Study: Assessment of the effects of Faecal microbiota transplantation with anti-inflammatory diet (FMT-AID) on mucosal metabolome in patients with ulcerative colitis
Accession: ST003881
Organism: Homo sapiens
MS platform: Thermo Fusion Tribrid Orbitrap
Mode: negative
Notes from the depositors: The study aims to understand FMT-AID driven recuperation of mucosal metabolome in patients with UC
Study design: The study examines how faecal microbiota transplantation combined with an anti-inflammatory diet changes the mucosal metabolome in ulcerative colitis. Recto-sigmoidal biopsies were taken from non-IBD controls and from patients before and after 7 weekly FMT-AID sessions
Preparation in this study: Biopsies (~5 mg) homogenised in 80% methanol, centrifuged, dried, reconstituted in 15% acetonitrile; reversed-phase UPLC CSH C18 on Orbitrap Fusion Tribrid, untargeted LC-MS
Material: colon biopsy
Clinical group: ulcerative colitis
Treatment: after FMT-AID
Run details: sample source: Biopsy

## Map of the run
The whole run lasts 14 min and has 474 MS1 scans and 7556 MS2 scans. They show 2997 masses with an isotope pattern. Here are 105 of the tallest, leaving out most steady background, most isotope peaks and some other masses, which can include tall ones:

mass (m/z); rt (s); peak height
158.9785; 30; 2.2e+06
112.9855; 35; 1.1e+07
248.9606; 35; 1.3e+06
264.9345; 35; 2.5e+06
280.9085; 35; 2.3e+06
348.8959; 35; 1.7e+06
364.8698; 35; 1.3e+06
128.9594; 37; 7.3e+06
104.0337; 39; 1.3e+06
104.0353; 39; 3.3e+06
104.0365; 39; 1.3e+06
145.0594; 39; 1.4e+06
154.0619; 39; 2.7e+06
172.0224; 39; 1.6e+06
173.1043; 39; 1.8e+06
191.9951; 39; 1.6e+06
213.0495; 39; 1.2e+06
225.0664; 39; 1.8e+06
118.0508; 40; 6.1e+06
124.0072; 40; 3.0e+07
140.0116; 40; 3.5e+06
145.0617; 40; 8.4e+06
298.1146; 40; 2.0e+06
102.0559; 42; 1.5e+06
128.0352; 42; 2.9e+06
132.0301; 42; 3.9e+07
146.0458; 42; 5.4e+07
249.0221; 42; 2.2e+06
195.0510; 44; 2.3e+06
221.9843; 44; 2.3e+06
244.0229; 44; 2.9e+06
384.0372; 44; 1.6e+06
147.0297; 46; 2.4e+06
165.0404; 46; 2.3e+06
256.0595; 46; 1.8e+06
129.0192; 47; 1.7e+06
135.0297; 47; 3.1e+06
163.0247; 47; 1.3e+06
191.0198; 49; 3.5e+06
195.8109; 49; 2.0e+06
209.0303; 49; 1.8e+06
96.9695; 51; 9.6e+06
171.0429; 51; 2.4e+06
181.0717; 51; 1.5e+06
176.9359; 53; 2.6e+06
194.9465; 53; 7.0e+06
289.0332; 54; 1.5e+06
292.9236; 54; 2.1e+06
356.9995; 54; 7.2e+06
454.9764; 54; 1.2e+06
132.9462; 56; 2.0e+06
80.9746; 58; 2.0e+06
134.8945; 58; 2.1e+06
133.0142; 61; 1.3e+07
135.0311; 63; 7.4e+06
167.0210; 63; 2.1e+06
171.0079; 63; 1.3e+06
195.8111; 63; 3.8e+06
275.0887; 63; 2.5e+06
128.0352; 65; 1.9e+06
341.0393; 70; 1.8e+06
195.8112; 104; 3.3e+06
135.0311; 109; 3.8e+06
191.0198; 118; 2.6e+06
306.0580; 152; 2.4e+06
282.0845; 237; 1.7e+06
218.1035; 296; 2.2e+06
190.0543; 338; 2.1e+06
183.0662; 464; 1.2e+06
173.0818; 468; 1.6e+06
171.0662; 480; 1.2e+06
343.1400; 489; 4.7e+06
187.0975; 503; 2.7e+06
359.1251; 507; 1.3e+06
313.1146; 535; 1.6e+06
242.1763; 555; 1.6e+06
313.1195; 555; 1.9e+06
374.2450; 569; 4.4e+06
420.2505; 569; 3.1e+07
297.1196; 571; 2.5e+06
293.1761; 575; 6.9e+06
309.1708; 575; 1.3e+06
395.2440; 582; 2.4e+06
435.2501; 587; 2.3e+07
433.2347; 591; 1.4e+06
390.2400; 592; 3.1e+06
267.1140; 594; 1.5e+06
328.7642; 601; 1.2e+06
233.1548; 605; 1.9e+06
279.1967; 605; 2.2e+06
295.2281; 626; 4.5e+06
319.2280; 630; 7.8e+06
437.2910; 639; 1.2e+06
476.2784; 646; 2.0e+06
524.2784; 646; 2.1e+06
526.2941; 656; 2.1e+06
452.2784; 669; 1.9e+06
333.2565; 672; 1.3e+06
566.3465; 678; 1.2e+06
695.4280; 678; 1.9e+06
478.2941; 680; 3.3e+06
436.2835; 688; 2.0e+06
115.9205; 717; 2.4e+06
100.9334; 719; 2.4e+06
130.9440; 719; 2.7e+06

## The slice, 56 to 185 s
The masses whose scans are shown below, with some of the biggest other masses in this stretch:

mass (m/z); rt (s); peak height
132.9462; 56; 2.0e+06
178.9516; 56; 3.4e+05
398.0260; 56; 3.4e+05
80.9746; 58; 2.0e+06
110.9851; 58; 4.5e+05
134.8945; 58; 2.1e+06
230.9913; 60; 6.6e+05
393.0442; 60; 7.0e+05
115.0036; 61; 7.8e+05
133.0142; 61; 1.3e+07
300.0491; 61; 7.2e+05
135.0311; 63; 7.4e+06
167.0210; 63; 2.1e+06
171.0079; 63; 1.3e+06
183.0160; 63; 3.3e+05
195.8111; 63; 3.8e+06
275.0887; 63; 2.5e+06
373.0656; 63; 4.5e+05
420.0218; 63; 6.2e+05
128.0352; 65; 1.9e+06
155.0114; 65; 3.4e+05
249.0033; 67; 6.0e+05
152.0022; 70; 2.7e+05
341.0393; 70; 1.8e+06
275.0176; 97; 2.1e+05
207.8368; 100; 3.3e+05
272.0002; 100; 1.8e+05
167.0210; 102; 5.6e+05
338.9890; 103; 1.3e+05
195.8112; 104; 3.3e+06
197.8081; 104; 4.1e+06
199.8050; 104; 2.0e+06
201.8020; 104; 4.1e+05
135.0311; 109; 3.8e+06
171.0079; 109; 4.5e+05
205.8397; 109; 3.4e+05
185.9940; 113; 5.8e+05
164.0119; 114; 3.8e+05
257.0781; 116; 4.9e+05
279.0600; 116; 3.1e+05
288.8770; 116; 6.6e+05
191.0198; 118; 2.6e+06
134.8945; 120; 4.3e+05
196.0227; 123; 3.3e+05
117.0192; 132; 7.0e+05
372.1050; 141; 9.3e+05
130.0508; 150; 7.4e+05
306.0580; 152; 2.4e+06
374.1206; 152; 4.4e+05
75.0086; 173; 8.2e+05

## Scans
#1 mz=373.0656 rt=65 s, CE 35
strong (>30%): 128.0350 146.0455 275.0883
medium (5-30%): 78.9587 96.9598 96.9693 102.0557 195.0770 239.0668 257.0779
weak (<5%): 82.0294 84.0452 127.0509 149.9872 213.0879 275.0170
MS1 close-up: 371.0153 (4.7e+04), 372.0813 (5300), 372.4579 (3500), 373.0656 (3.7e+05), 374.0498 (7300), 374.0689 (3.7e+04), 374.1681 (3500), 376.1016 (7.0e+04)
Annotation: Level 4: C10H19N2O11P | [M-H]-.
Peak formulas, by exact mass:
- 78.9587: O3P-
- 96.9693: H2O4P-
- 102.0557: C4H8NO2-
- 127.0509: C5H7N2O2-
- 128.0350: C5H6NO3-
- 146.0455: C5H8NO4-
- 195.0770: C9H11N2O3-
- 275.0883: C10H15N2O7- loss of H3PO4

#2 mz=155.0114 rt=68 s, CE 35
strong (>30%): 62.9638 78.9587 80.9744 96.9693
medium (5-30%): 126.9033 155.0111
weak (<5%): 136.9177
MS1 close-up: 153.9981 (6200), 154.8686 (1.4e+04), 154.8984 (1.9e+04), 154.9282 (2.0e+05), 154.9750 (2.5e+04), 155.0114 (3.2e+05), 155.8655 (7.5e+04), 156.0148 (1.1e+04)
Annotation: Composition C3H8O5P-; not identified further. (p = 1.00).
Peak formulas, by exact mass:
- 78.9587: O3P- loss of C3H8O2
- 80.9744: H2O3P- loss of C3H6O2
- 96.9693: H2O4P- loss of C3H6O
- 155.0111: C3H8O5P- (precursor)

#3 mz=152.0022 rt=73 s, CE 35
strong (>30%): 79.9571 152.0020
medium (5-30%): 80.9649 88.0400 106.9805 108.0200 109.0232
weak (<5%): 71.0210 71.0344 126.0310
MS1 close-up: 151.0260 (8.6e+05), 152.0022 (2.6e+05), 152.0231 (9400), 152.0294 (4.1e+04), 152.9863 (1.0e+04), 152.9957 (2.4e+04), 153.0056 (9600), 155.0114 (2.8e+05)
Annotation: Likely formula C3H7NO4S ([M-H]-, ion C3H6NO4S-). (p = 0.97). Class: Organic sulfonic acids and derivatives.
Peak formulas, by exact mass:
- 80.9649: HO3S- loss of C3H5NO
- 88.0400: C3H6NO2- loss of O2S
- 106.9805: C2H3O3S- loss of CH3NO
- 152.0020: C3H6NO4S- (precursor)
Chance of each structure for C3H7NO4S [M-H]-:
- 2-formamidoethanesulfonic acid, O=CNCCS(=O)(=O)O (in silico) (19%)
- not listed (81%)

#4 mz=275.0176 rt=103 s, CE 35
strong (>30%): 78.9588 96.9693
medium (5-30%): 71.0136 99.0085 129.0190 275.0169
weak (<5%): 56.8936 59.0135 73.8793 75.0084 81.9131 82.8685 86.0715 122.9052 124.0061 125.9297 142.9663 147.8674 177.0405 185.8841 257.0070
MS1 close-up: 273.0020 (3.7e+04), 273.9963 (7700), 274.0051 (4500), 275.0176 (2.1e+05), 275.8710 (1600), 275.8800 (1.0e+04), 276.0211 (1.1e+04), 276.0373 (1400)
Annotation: Neutral formula C6H13O10P ([M-H]-); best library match 6-phosphogluconic acid, SMILES O=C(O)C(O)C(O)C(O)C(O)COP(=O)(O)O. (Organic oxygen compounds / Organooxygen compounds).
Peak formulas, by exact mass:
- 59.0135: C2H3O2- acetate or sugar cross-ring ion
- 71.0136: C3H3O2-
- 75.0084: C2H3O3-
- 78.9588: O3P- metaphosphate
- 96.9693: H2O4P- dihydrogen phosphate
- 99.0085: C4H3O3-
- 129.0190: C5H5O4-
- 177.0405: C6H9O6- loss of H3PO4
- 275.0169: C6H12O10P- (precursor)

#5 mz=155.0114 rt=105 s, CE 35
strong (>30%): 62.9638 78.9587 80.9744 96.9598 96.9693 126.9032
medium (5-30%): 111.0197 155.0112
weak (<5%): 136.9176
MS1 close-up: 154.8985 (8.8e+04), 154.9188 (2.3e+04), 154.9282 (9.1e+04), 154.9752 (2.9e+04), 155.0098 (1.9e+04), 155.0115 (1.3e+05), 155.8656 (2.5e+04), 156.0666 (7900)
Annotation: Composition C3H8O5P-; not identified further. (p = 1.00). Class: Organic phosphonic acids and derivatives.
Peak formulas, by exact mass:
- 78.9587: O3P- loss of C3H8O2
- 80.9744: H2O3P- loss of C3H6O2
- 96.9693: H2O4P- loss of C3H6O
- 155.0112: C3H8O5P- (precursor)

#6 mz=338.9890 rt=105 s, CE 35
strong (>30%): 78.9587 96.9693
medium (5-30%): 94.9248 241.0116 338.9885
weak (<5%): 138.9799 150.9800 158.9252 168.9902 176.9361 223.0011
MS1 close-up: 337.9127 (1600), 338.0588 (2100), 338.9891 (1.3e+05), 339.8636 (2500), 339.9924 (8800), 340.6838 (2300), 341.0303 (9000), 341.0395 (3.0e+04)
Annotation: Likely formula C6H14O12P2 ([M-H]-, ion C6H13O12P2-). (p = 0.99). Class: Organooxygen compounds.
Peak formulas, by exact mass:
- 78.9587: O3P-
- 96.9693: H2O4P-
- 241.0116: C6H10O8P- loss of H3PO4
- 338.9885: C6H13O12P2- (precursor)

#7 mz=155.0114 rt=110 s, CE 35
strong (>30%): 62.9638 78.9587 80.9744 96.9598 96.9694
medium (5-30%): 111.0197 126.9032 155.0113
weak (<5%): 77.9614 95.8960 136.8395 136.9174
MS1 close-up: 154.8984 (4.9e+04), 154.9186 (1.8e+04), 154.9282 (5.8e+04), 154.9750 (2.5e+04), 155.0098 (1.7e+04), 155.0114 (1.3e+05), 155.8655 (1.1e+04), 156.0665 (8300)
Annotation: Composition C3H8O5P-; not identified further. (p = 1.00). Class: Organic phosphonic acids and derivatives.
Peak formulas, by exact mass:
- 78.9587: O3P- loss of C3H8O2
- 80.9744: H2O3P- loss of C3H6O2
- 96.9694: H2O4P- loss of C3H6O
- 155.0113: C3H8O5P- (precursor)

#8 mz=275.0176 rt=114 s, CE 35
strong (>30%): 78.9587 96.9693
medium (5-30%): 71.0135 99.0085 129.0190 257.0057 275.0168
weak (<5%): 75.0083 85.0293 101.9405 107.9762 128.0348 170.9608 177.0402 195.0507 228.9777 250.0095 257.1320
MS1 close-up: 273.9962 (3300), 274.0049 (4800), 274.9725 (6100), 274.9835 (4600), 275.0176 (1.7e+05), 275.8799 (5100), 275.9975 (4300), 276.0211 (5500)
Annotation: [M-H]- of 6-phosphogluconic acid (C6H13O10P); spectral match. C(OP(=O)(O)O)C(O)C(O)C(O)C(O)C(=O)O.
Peak formulas, by exact mass:
- 71.0135: C3H3O2-
- 75.0083: C2H3O3-
- 78.9587: O3P- metaphosphate
- 85.0293: C4H5O2- loss of C2H7O8P
- 96.9693: H2O4P- dihydrogen phosphate
- 99.0085: C4H3O3-
- 129.0190: C5H5O4-
- 177.0402: C6H9O6- loss of H3PO4
- 195.0507: C6H11O7- loss of HPO3
- 257.0057: C6H10O9P- loss of H2O
- 275.0168: C6H12O10P- (precursor)

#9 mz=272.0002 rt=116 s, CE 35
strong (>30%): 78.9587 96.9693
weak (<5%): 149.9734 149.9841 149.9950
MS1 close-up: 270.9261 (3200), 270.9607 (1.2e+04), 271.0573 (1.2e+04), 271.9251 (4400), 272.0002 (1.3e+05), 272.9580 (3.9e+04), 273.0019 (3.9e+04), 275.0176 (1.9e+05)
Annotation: Likely inorganic or metal-containing ion. (p = 0.80)

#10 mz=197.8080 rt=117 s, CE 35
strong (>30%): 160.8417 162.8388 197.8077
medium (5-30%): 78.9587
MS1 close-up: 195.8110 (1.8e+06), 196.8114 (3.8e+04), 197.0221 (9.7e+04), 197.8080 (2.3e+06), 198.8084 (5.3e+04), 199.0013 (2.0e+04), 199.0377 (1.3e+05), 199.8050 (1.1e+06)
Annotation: Likely inorganic or metal-containing ion. This scan alone may not settle the call. (p = 0.77)

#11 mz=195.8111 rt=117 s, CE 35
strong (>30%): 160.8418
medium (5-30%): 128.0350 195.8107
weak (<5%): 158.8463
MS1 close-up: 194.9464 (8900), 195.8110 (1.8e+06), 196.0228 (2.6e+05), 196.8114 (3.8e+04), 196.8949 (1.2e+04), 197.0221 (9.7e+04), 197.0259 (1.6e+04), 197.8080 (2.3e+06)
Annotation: Likely inorganic or metal-containing ion. (p = 0.80)

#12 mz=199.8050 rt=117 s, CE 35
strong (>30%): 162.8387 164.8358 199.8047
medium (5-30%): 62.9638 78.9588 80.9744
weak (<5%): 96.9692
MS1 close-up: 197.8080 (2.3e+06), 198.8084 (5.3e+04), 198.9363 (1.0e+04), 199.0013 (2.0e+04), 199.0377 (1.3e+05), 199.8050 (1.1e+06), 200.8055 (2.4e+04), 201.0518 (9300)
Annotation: Likely inorganic or metal-containing ion. (p = 0.80)

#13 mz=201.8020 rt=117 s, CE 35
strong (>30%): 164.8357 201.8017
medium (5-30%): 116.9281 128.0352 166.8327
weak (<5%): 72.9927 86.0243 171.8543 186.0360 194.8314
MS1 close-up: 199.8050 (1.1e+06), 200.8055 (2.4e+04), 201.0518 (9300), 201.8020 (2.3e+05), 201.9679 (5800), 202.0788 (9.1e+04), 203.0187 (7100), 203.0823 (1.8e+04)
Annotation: Likely inorganic or metal-containing ion. This scan alone may not settle the call. (p = 0.78)

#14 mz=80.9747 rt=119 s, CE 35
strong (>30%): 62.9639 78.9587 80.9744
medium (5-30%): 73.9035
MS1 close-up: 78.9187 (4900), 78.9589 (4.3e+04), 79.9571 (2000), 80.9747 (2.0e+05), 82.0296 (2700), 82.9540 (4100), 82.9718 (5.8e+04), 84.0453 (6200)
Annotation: Composition H2O3P-; not identified further. Possibly formed in the source.

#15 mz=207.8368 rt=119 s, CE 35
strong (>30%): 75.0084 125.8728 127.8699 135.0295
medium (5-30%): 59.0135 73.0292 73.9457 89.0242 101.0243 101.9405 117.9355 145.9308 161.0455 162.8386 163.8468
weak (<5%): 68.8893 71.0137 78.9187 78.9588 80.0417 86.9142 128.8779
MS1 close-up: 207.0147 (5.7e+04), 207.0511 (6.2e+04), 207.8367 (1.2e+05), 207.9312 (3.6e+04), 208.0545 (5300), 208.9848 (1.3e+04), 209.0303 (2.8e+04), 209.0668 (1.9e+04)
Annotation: Likely inorganic or metal-containing ion. (p = 0.80)

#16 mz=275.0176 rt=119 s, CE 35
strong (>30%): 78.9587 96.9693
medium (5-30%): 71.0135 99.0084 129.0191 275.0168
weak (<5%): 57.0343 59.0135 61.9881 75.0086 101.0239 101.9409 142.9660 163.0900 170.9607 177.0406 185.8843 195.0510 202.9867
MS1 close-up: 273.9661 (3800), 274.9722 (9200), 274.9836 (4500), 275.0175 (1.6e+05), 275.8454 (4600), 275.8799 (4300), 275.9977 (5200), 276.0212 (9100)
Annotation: [M-H]-, C6H13O10P, O=C(O)C(O)C(O)C(O)C(O)COP(=O)(O)O, 6-phosphogluconic acid [level 2] Stereochemistry is not determined. Compound class: Organic oxygen compounds > Organooxygen compounds.
Peak formulas, by exact mass:
- 57.0343: C3H5O-
- 59.0135: C2H3O2- acetate or sugar cross-ring ion
- 71.0135: C3H3O2-
- 75.0086: C2H3O3-
- 78.9587: O3P- metaphosphate
- 96.9693: H2O4P- dihydrogen phosphate
- 99.0084: C4H3O3-
- 129.0191: C5H5O4-
- 177.0406: C6H9O6- loss of H3PO4
- 195.0510: C6H11O7- loss of HPO3
- 275.0168: C6H12O10P- (precursor)

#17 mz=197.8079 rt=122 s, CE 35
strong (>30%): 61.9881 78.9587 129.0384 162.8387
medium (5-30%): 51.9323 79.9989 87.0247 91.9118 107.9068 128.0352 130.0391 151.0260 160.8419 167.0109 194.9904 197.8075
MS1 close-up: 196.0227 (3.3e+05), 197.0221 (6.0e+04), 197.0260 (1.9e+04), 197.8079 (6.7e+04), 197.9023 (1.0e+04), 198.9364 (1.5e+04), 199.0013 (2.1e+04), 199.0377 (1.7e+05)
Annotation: Likely inorganic or metal-containing ion. (p = 0.80)

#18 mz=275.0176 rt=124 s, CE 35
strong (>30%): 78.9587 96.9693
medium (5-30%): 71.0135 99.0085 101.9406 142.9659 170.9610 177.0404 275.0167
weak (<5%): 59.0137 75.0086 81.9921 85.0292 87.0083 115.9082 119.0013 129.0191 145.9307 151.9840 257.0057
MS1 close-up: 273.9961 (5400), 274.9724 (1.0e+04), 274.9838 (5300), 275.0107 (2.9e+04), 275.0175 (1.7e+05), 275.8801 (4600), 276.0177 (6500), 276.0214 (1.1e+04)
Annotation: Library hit: 6-phosphogluconic acid; C6H13O10P; [M-H]-; O=C(O)C(O)C(O)C(O)C(O)COP(=O)(O)O. A positional isomer or stereoisomer could give the same spectrum.
Peak formulas, by exact mass:
- 59.0137: C2H3O2- acetate or sugar cross-ring ion
- 71.0135: C3H3O2-
- 75.0086: C2H3O3-
- 78.9587: O3P- metaphosphate
- 85.0292: C4H5O2- loss of C2H7O8P
- 87.0083: C3H3O3- loss of C3H9O7P
- 96.9693: H2O4P- dihydrogen phosphate
- 99.0085: C4H3O3-
- 129.0191: C5H5O4-
- 177.0404: C6H9O6- loss of H3PO4
- 275.0167: C6H12O10P- (precursor)

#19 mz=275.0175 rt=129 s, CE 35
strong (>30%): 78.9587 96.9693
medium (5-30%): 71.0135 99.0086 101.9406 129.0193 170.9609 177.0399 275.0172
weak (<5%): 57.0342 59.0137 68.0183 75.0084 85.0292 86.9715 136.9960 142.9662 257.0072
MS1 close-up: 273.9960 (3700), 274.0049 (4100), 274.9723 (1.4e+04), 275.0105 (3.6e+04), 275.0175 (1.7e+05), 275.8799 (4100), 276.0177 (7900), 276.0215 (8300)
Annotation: 6-phosphogluconic acid, C6H13O10P, [M-H]-, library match (level 2). SMILES OP(=O)(O)OCC(O)C(O)C(O)C(O)C(=O)O Regioisomers cannot be ruled out by MS2.
Peak formulas, by exact mass:
- 57.0342: C3H5O-
- 59.0137: C2H3O2- acetate or sugar cross-ring ion
- 71.0135: C3H3O2-
- 75.0084: C2H3O3-
- 78.9587: O3P- metaphosphate
- 85.0292: C4H5O2- loss of C2H7O8P
- 96.9693: H2O4P- dihydrogen phosphate
- 99.0086: C4H3O3-
- 129.0193: C5H5O4-
- 177.0399: C6H9O6- loss of H3PO4
- 275.0172: C6H12O10P- (precursor)

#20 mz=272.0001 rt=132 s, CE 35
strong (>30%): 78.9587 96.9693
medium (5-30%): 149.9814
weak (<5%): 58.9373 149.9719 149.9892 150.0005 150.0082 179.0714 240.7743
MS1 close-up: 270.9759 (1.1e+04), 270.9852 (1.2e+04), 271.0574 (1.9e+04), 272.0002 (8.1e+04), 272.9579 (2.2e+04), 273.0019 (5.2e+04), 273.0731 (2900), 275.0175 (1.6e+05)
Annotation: Likely inorganic or metal-containing ion. (p = 0.80)

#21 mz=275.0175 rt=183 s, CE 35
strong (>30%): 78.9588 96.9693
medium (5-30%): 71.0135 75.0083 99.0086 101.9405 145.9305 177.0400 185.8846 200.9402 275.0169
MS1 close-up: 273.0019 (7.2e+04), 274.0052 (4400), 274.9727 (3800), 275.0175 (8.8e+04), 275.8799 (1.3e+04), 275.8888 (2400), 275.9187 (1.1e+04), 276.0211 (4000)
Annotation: Likely formula C6H13O10P ([M-H]-, ion C6H12O10P-). (p = 0.99).
Peak formulas, by exact mass:
- 71.0135: C3H3O2-
- 75.0083: C2H3O3-
- 78.9588: O3P- loss of C6H12O7
- 96.9693: H2O4P- loss of C6H10O6
- 99.0086: C4H3O3-
- 177.0400: C6H9O6- loss of H3PO4
- 275.0169: C6H12O10P- (precursor)

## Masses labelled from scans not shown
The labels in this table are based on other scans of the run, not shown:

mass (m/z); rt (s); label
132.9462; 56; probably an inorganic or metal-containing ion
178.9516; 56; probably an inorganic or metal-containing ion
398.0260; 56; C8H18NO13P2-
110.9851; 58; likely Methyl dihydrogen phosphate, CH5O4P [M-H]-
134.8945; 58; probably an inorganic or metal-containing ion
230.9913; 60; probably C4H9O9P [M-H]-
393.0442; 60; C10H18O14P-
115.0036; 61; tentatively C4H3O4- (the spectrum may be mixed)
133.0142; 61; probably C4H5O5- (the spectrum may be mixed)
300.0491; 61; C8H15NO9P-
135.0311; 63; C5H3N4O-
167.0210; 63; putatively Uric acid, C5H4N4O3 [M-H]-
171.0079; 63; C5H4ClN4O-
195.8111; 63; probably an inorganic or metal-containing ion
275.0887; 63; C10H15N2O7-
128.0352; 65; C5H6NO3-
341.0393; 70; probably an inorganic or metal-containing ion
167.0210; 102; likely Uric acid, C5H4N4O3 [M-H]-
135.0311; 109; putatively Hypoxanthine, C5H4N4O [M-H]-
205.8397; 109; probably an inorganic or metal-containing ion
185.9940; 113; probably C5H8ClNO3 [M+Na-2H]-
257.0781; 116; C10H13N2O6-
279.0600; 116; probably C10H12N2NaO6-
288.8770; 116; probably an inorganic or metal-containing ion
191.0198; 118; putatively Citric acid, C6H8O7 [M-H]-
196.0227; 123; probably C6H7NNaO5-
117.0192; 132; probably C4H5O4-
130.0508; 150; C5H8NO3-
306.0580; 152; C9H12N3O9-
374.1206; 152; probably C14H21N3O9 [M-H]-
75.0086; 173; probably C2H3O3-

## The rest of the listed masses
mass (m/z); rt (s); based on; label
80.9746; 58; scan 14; probably H2O3P-
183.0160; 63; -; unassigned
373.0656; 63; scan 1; probably C10H19N2O11P [M-H]-
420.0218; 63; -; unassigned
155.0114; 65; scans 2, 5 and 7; C3H8O5P-
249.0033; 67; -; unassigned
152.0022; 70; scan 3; probably C3H7NO4S [M-H]-
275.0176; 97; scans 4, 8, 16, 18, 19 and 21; putatively 6-phosphogluconic acid, C6H13O10P [M-H]-
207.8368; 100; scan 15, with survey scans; probably an isotope peak of 205.8397
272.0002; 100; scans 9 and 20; probably an inorganic or metal-containing ion
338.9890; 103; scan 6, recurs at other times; probably C6H14O12P2 [M-H]- (perhaps background, or a peak's tail)
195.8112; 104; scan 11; probably an inorganic or metal-containing ion
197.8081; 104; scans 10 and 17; probably an inorganic or metal-containing ion
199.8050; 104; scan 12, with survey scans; probably an isotope peak of 197.8081
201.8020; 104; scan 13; probably an inorganic or metal-containing ion
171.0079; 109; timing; probably [M+Cl]- of the molecule that gives 135.0311 (putatively Hypoxanthine)
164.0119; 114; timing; probably [M-H]- of the molecule that gives 185.9940 (C5H8ClNO3)
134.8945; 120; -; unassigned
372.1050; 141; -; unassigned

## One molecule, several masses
- At 109 s, 2 masses probably come from one molecule, putatively Hypoxanthine (C5H4N4O): 135.0311 [M-H]- and 171.0079 [M+Cl]-.
- At 113 s, 2 masses probably come from one molecule, C5H8ClNO3: 185.9940 [M+Na-2H]- and 164.0119 [M-H]-.